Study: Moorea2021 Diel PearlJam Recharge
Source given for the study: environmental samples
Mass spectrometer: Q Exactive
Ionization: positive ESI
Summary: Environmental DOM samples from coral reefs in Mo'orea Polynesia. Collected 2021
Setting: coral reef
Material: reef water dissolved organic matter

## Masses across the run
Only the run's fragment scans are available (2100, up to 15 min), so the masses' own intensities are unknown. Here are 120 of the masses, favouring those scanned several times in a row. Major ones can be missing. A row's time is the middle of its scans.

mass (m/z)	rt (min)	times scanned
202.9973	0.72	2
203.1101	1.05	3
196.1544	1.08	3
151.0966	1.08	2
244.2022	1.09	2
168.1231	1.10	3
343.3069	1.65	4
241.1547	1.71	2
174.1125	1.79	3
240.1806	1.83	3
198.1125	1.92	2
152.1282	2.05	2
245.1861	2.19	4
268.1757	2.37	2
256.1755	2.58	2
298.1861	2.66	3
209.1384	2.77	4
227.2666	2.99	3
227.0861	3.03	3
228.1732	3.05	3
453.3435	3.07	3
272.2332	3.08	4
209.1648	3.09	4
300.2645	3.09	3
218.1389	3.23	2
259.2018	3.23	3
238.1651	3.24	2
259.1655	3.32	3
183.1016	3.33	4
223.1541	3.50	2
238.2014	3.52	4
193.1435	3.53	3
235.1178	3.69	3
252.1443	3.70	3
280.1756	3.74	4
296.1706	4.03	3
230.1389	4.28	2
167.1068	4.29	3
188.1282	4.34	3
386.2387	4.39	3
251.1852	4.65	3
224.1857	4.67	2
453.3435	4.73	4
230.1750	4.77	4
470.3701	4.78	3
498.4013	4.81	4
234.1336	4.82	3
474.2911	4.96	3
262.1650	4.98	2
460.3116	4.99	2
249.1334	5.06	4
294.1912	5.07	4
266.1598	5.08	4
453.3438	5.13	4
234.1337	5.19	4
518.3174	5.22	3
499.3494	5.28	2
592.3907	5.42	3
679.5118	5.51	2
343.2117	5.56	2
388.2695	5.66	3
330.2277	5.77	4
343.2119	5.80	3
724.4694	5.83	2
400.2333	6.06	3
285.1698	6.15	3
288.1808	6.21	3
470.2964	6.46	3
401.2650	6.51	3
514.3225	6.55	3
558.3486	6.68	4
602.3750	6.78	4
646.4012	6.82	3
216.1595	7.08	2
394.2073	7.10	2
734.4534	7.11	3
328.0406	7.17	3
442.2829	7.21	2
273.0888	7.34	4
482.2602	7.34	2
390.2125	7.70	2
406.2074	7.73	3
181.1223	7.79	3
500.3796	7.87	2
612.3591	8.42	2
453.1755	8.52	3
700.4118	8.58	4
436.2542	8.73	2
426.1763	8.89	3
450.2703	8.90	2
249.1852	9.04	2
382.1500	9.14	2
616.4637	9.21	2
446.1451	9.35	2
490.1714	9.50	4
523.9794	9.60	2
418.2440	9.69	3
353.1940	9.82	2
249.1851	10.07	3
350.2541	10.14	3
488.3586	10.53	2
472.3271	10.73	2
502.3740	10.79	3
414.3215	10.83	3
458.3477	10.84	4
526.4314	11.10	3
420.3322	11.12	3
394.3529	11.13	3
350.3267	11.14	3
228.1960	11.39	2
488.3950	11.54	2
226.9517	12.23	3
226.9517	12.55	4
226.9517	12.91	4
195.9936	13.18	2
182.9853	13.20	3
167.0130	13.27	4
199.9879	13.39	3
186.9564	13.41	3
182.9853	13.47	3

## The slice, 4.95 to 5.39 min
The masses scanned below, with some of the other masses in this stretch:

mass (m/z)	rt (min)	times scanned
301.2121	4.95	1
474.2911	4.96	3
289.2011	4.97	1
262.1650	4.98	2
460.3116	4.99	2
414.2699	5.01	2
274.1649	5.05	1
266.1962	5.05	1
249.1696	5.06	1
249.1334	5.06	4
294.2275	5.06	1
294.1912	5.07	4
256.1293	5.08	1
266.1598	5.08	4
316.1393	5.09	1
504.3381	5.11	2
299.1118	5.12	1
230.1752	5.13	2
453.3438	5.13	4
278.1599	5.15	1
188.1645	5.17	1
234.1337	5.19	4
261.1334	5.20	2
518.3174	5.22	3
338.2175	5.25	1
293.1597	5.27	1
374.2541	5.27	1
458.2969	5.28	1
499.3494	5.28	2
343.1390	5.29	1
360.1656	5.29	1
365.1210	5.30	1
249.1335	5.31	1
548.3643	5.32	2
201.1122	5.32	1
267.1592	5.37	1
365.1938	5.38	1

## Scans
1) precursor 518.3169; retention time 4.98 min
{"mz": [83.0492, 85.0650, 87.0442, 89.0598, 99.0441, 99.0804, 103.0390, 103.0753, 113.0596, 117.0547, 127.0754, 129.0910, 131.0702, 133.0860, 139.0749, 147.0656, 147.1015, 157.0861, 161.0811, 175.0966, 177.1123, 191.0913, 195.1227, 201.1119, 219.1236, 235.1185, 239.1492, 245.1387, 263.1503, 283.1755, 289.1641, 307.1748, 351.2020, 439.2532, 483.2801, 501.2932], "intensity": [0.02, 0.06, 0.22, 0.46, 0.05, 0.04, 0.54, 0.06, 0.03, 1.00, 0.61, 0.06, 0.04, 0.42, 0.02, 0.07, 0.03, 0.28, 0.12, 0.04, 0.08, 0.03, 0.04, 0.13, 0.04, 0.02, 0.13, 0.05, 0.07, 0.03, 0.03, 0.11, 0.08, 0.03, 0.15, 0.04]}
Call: Ion C22H48NO12+, likely [M+NH4]+ of C22H44O12; structure open. Likely class: Carboxylic acids and derivatives.
Possible structures for C22H44O12 [M+NH4]+ (probability):
  COC(=O)CCOCCOCCOCCOCCOCCOCCOCCOCCOCCO 25%
  COCCOCCOCCOCCOCCOCCOCCOCCOCCOCC(=O)OC 7%
  CCOC(=O)COCCOCCOCCOCCOCCOCCOCCOCCOCCO (in silico) 4%
  not listed 64%
Annotated peaks:
  483.2801 C22H43O11+ (H2O + NH3 lost)
  263.1503 C12H23O6+
  245.1387 C12H21O5+
  239.1492 C10H23O6+
  201.1119 C10H17O4+
  195.1227 C8H19O5+
  177.1123 C8H17O4+
  161.0811 C7H13O4+
  157.0861 C8H13O3+
  147.0656 C6H11O4+
  133.0860 C6H13O3+
  129.0910 C7H13O2+
  127.0754 C7H11O2+
  117.0547 C5H9O3+
  103.0753 C5H11O2+
  103.0390 C4H7O3+
  99.0441 C5H7O2+
  89.0598 C4H9O2+
  87.0442 C4H7O2+
  85.0650 C5H9O+

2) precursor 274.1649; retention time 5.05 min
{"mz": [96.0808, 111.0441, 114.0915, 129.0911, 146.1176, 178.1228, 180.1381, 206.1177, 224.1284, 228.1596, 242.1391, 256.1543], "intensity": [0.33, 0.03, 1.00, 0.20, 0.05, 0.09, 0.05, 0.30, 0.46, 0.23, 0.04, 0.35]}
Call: Tentatively 6-[(6-methoxy-6-oxohexyl)amino]-6-oxohexanoic acid, COC(=O)CCCCCNC(=O)CCCCC(=O)O (C13H23NO5, [M+H]+). Likely class: Fatty Acyls.
Possible structures for C13H23NO5 [M+H]+ (probability):
  6-[(6-methoxy-6-oxohexyl)amino]-6-oxohexanoic acid, COC(=O)CCCCCNC(=O)CCCCC(=O)O 67%
  not listed 33%
Annotated peaks:
  256.1543 C13H22NO4+ (H2O lost)
  242.1391 C12H20NO4+ (CH4O lost)
  228.1596 C12H22NO3+ (CH2O2 lost)
  224.1284 C12H18NO3+
  206.1177 C12H16NO2+
  180.1381 C11H18NO+ (C2H6O4 lost)
  178.1228 C11H16NO+
  146.1176 C7H16NO2+
  129.0911 C7H13O2+
  114.0915 C6H12NO+
  96.0808 C6H10N+

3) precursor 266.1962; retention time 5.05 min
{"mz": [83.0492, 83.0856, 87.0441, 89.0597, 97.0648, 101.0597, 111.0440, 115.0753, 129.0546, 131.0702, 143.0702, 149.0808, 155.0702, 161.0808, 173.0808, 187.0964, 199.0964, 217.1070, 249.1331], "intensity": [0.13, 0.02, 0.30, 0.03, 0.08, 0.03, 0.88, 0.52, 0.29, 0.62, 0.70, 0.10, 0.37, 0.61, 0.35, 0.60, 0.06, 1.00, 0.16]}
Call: The ion is C12H28NO5+. Another ion of the same compound would help confirm this.
Annotated peaks:
  149.0808 C6H13O4+
  143.0702 C7H11O3+
  131.0702 C6H11O3+
  129.0546 C6H9O3+
  115.0753 C6H11O2+
  111.0440 C6H7O2+
  97.0648 C6H9O+
  87.0441 C4H7O2+
  83.0492 C5H7O+

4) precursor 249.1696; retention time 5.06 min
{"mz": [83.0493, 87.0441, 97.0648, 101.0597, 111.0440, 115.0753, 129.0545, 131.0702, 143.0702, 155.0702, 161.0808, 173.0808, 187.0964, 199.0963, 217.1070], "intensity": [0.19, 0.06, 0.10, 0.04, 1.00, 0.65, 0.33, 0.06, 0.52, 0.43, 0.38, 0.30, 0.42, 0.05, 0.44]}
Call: Ion C12H25O5+, likely [M+H]+ of C12H24O5; structure open.
Annotated peaks:
  187.0964 C9H15O4+
  161.0808 C7H13O4+ (C5H12O lost)
  131.0702 C6H11O3+
  129.0545 C6H9O3+
  115.0753 C6H11O2+
  111.0440 C6H7O2+
  97.0648 C6H9O+
  87.0441 C4H7O2+
  83.0493 C5H7O+

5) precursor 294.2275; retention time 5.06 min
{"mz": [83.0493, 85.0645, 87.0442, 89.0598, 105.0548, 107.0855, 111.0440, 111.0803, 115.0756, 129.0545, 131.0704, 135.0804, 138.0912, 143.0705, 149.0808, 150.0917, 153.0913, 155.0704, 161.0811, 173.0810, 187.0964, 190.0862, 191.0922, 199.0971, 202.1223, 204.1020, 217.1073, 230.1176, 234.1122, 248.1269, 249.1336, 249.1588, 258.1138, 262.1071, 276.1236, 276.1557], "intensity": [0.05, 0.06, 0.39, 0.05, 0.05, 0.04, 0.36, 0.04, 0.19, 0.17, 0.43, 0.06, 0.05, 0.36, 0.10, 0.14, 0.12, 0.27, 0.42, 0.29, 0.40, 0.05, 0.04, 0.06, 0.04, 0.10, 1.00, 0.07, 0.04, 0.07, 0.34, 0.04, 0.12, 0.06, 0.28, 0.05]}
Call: Ion formula probably C14H32NO5+. This spectrum alone may not be enough to confirm it.
Annotated peaks:
  161.0811 C7H13O4+
  155.0704 C8H11O3+
  153.0913 C9H13O2+
  150.0917 C9H12NO+
  149.0808 C6H13O4+
  143.0705 C7H11O3+
  135.0804 C9H11O+
  131.0704 C6H11O3+
  129.0545 C6H9O3+
  115.0756 C6H11O2+
  111.0440 C6H7O2+
  107.0855 C8H11+
  105.0548 C4H9O3+
  89.0598 C4H9O2+
  87.0442 C4H7O2+
  85.0645 C5H9O+
  83.0493 C5H7O+

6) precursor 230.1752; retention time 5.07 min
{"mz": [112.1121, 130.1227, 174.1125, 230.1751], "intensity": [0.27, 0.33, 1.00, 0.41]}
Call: Likely Icaridin, CCC(C)OC(=O)N1CCCCC1CCO (C12H23NO3, [M+H]+). Likely class: Piperidines.
Possible structures for C12H23NO3 [M+H]+ (probability):
  Icaridin, CCC(C)OC(=O)N1CCCCC1CCO 81%
  not listed 19%
Annotated peaks:
  230.1751 C12H24NO3+ precursor
  174.1125 C8H16NO3+ (C4H8 lost)
  130.1227 C7H16NO+
  112.1121 C7H14N+

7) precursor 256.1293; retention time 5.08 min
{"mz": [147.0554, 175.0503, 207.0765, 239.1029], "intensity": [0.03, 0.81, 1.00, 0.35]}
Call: Ion C11H18N3O4+, likely [M+NH4]+ of C11H14N2O4; structure open. Likely class: Benzene and substituted derivatives.
Possible structures for C11H14N2O4 [M+NH4]+ (probability):
  Obtucarbamate A, COC(=O)Nc1ccc(C)c(NC(=O)OC)c1 21%
  Obtucarbamate B, COC(=O)Nc1cccc(NC(=O)OC)c1C 4%
  not listed 75%
Annotated peaks:
  239.1029 C11H15N2O4+ (NH3 lost)
  207.0765 C10H11N2O3+
  175.0503 C9H7N2O2+

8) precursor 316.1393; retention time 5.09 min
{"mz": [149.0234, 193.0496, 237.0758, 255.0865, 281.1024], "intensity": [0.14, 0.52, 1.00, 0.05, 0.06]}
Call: Ion C14H22NO7+, likely [M+NH4]+ of C14H18O7; structure open. Likely class: Benzene and substituted derivatives.
Possible structures for C14H18O7 [M+NH4]+ (probability):
  O=C(OCCO)c1ccc(C(=O)OCCOCCO)cc1 18%
  4-[2-[2-(2-hydroxyethoxy)ethoxy]ethoxycarbonyl]benzoic acid, O=C(O)c1ccc(C(=O)OCCOCCOCCO)cc1 14%
  not listed 68%
Annotated peaks:
  281.1024 C14H17O6+ (H2O + NH3 lost)
  255.0865 C12H15O6+ (C2H7NO lost)
  237.0758 C12H13O5+
  149.0234 C8H5O3+

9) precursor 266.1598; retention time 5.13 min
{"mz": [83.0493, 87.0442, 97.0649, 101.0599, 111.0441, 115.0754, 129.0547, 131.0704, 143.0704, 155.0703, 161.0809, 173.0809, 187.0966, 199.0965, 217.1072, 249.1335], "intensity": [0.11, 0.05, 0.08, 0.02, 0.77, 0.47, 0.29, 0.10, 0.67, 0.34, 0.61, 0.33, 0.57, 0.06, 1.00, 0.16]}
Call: Ion C11H24NO6+, likely [M+NH4]+ of C11H20O6; structure open.
Possible structures for C11H20O6 [M+NH4]+ (probability):
  6-O-[2-(2-hydroxyethoxy)ethyl] 1-O-methyl hexanedioate, COC(=O)CCCCC(=O)OCCOCCO (in silico) 15%
  O=C(O)CCCCCC(=O)OCCOCCO (in silico) 3%
  not listed 82%
Annotated peaks:
  249.1335 C11H21O6+ (NH3 lost)
  217.1072 C10H17O5+
  199.0965 C10H15O4+
  187.0966 C9H15O4+
  173.0809 C8H13O4+
  161.0809 C7H13O4+
  155.0703 C8H11O3+
  143.0704 C7H11O3+
  131.0704 C6H11O3+
  129.0547 C6H9O3+
  115.0754 C6H11O2+
  111.0441 C6H7O2+
  97.0649 C6H9O+
  87.0442 C4H7O2+
  83.0493 C5H7O+

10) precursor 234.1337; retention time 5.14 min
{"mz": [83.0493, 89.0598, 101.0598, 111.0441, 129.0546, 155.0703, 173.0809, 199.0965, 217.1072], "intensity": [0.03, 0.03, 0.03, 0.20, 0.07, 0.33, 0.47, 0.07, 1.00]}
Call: The ion is C10H20NO5+.
Annotated peaks:
  217.1072 C10H17O5+ (NH3 lost)
  199.0965 C10H15O4+ (H2O + NH3 lost)
  173.0809 C8H13O4+ (C2H7NO lost)
  155.0703 C8H11O3+
  129.0546 C6H9O3+
  111.0441 C6H7O2+

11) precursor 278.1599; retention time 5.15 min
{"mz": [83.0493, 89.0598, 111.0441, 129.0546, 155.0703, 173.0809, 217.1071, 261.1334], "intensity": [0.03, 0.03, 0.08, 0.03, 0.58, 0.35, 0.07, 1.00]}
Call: The ion is C12H24NO6+.
Annotated peaks:
  261.1334 C12H21O6+ (NH3 lost)
  217.1071 C10H17O5+ (C2H7NO lost)
  173.0809 C8H13O4+
  111.0441 C6H7O2+

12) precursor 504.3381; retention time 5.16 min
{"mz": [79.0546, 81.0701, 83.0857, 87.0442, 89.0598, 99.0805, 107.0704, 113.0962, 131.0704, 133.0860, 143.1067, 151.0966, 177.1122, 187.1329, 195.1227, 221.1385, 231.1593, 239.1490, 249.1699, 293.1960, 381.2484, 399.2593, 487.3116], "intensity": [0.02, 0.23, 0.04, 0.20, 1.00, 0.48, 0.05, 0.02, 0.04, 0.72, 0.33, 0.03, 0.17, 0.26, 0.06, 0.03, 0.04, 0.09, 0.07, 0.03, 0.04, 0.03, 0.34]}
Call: Ion C22H50NO11+, likely [M+NH4]+ of C22H46O11; structure open. Likely class: Organooxygen compounds.
Annotated peaks:
  487.3116 C22H47O11+ (NH3 lost)
  249.1699 C12H25O5+
  239.1490 C10H23O6+
  231.1593 C12H23O4+
  195.1227 C8H19O5+
  187.1329 C10H19O3+
  177.1122 C8H17O4+
  143.1067 C8H15O2+
  133.0860 C6H13O3+
  107.0704 C4H11O3+
  99.0805 C6H11O+
  89.0598 C4H9O2+
  87.0442 C4H7O2+
  83.0857 C6H11+
  81.0701 C6H9+

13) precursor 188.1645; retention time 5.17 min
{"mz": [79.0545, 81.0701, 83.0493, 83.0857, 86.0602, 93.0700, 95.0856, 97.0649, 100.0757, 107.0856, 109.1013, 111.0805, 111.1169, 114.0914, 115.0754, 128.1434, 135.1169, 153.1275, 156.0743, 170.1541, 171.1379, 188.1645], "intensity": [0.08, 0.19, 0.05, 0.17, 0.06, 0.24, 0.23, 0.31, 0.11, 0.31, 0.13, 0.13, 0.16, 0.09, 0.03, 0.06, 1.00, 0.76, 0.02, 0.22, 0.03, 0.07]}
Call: The ion is C10H22NO2+.
Annotated peaks:
  188.1645 C10H22NO2+ precursor
  170.1541 C10H20NO+ (H2O lost)
  153.1275 C10H17O+ (H2O + NH3 lost)
  135.1169 C10H15+ (2 H2O + NH3 lost)
  128.1434 C8H18N+ (C2H4O2 lost)
  114.0914 C6H12NO+ (C4H10O lost)
  111.1169 C8H15+ (C2H7NO2 lost)
  111.0805 C7H11O+
  109.1013 C8H13+
  107.0856 C8H11+
  100.0757 C5H10NO+ (C5H12O lost)
  97.0649 C6H9O+
  95.0856 C7H11+
  93.0700 C7H9+
  86.0602 C4H8NO+
  83.0857 C6H11+
  83.0493 C5H7O+
  81.0701 C6H9+
  79.0545 C6H7+

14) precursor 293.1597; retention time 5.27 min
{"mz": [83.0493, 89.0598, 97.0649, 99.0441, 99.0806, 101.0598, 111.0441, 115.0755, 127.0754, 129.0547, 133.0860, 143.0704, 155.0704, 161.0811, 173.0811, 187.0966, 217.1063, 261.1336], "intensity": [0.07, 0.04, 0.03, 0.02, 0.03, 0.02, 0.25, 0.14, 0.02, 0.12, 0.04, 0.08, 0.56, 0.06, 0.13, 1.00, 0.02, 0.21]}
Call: Ion C13H25O7+, likely [M+H]+ of C13H24O7; structure open.
Annotated peaks:
  261.1336 C12H21O6+ (CH4O lost)
  187.0966 C9H15O4+
  173.0811 C8H13O4+
  161.0811 C7H13O4+
  155.0704 C8H11O3+
  143.0704 C7H11O3+
  129.0547 C6H9O3+
  115.0755 C6H11O2+
  111.0441 C6H7O2+
  89.0598 C4H9O2+
  83.0493 C5H7O+

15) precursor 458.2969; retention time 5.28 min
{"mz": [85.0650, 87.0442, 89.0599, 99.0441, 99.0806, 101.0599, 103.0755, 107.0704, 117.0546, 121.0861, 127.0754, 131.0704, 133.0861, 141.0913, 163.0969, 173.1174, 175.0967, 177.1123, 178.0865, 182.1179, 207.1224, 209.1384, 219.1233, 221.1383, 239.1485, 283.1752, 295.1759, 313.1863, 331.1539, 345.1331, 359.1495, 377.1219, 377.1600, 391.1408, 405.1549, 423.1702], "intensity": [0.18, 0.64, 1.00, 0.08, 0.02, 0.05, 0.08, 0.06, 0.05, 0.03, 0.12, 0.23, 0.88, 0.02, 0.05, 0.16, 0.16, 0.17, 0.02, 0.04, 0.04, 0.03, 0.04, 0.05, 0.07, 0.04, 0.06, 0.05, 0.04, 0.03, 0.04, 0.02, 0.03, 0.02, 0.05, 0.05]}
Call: Ion C20H44NO10+, likely [M+NH4]+ of C20H40O10; structure open.
Annotated peaks:
  313.1863 C13H29O8+
  295.1759 C13H27O7+
  239.1485 C10H23O6+
  221.1383 C10H21O5+
  182.1179 C10H16NO2+
  177.1123 C8H17O4+
  175.0967 C8H15O4+
  173.1174 C9H17O3+
  163.0969 C7H15O4+
  133.0861 C6H13O3+
  131.0704 C6H11O3+
  127.0754 C7H11O2+
  117.0546 C5H9O3+
  107.0704 C4H11O3+
  103.0755 C5H11O2+
  101.0599 C5H9O2+
  99.0441 C5H7O2+
  89.0599 C4H9O2+
  87.0442 C4H7O2+
  85.0650 C5H9O+

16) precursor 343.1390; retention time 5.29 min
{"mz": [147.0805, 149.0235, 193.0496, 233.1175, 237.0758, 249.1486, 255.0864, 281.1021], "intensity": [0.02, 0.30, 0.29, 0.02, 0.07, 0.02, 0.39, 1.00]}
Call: Ion C16H23O8+, likely [M+H]+ of C16H22O8; structure open. Likely class: Benzene and substituted derivatives.
Possible structures for C16H22O8 [M+H]+ (probability):
  bis[2-(2-hydroxyethoxy)ethyl] benzene-1,3-dicarboxylate, O=C(OCCOCCO)c1cccc(C(=O)OCCOCCO)c1 11%
  bis[2-(2-hydroxyethoxy)ethyl] benzene-1,4-dicarboxylate, O=C(OCCOCCO)c1ccc(C(=O)OCCOCCO)cc1 10%
  not listed 79%
Annotated peaks:
  281.1021 C14H17O6+ (C2H6O2 lost)
  255.0864 C12H15O6+ (C4H8O2 lost)
  237.0758 C12H13O5+
  193.0496 C10H9O4+
  149.0235 C8H5O3+

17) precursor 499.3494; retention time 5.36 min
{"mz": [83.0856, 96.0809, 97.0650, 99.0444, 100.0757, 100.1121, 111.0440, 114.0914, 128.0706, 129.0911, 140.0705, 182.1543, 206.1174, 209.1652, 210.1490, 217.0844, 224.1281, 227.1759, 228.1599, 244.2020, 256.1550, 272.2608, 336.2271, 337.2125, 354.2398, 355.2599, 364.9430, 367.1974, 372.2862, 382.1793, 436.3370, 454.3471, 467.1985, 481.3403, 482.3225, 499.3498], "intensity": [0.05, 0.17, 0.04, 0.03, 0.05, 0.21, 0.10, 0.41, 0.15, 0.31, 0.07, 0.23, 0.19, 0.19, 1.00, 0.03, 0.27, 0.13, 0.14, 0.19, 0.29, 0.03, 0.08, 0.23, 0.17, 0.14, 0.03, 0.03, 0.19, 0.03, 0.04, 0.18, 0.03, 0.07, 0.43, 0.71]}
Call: Ion C25H47N4O6+, likely [M+H]+ of C25H46N4O6; structure open. Likely class: Fatty Acyls.
Annotated peaks:
  499.3498 C25H47N4O6+ precursor
  482.3225 C25H44N3O6+ (NH3 lost)
  481.3403 C25H45N4O5+ (H2O lost)
  372.2862 C19H38N3O4+
  355.2599 C19H35N2O4+
  354.2398 C18H32N3O4+
  337.2125 C18H29N2O4+
  336.2271 C18H30N3O3+
  256.1550 C13H22NO4+
  244.2020 C12H26N3O2+
  228.1599 C12H22NO3+
  227.1759 C12H23N2O2+
  224.1281 C12H18NO3+
  210.1490 C12H20NO2+
  209.1652 C12H21N2O+
  206.1174 C12H16NO2+
  182.1543 C11H20NO+
  140.0705 C7H10NO2+
  129.0911 C7H13O2+
  128.0706 C6H10NO2+
  114.0914 C6H12NO+
  111.0440 C6H7O2+
  100.1121 C6H14N+
  100.0757 C5H10NO+
  96.0809 C6H10N+
  83.0856 C6H11+

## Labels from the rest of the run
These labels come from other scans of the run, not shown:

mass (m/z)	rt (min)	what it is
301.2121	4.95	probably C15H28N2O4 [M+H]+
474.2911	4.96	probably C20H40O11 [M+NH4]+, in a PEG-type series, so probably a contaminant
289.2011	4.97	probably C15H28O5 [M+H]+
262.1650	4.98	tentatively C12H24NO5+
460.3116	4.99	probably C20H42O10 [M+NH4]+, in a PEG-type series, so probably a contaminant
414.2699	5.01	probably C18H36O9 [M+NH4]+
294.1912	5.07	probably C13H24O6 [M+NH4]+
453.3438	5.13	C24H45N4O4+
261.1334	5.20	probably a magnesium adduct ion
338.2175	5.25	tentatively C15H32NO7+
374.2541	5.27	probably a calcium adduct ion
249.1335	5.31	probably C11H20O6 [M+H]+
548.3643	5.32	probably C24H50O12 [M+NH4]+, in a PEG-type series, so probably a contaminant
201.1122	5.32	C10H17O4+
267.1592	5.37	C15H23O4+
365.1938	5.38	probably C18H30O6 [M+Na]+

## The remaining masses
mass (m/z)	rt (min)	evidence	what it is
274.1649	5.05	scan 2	tentatively 6-[(6-methoxy-6-oxohexyl)amino]-6-oxohexanoic acid, C13H23NO5 [M+H]+, usually a lab contaminant
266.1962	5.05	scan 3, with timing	probably [M+NH4]+ of the molecule that gives 249.1696 (C12H24O5)
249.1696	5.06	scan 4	probably C12H24O5 [M+H]+
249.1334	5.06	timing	probably [M+H]+ of the molecule that gives 266.1598 (C11H20O6)
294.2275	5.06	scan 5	tentatively C14H32NO5+
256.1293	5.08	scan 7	probably C11H14N2O4 [M+NH4]+
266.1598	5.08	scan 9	probably C11H20O6 [M+NH4]+
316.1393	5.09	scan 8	probably C14H18O7 [M+NH4]+
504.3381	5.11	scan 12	probably C22H46O11 [M+NH4]+, in a PEG-type series, so probably a contaminant
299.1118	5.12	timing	probably [M+H]+ of the molecule that gives 316.1393 (C14H18O7)
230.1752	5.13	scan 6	likely Icaridin, C12H23NO3 [M+H]+
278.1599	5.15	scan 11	C12H24NO6+
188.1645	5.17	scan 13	C10H22NO2+
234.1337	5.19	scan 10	C10H20NO5+
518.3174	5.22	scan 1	probably C22H44O12 [M+NH4]+, in a PEG-type series, so probably a contaminant
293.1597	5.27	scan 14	probably C13H24O7 [M+H]+
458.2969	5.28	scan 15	probably C20H40O10 [M+NH4]+
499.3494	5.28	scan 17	probably C25H46N4O6 [M+H]+
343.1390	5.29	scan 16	probably C16H22O8 [M+H]+
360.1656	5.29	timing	probably [M+NH4]+ of the molecule that gives 343.1390 (C16H22O8)
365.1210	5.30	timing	probably [M+Na]+ of the molecule that gives 343.1390 (C16H22O8)

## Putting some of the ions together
- At 5.06 min, 2 masses probably come from one molecule, C12H24O5: 249.1696 [M+H]+ and 266.1962 [M+NH4]+.
- At 5.08 min, 2 masses probably come from one molecule, C11H20O6: 266.1598 [M+NH4]+ and 249.1334 [M+H]+.
- At 5.09 min, 2 masses probably come from one molecule, C14H18O7: 316.1393 [M+NH4]+ and 299.1118 [M+H]+.
- At 5.29 min, 3 masses probably come from one molecule, C16H22O8: 343.1390 [M+H]+, 365.1210 [M+Na]+ and 360.1656 [M+NH4]+.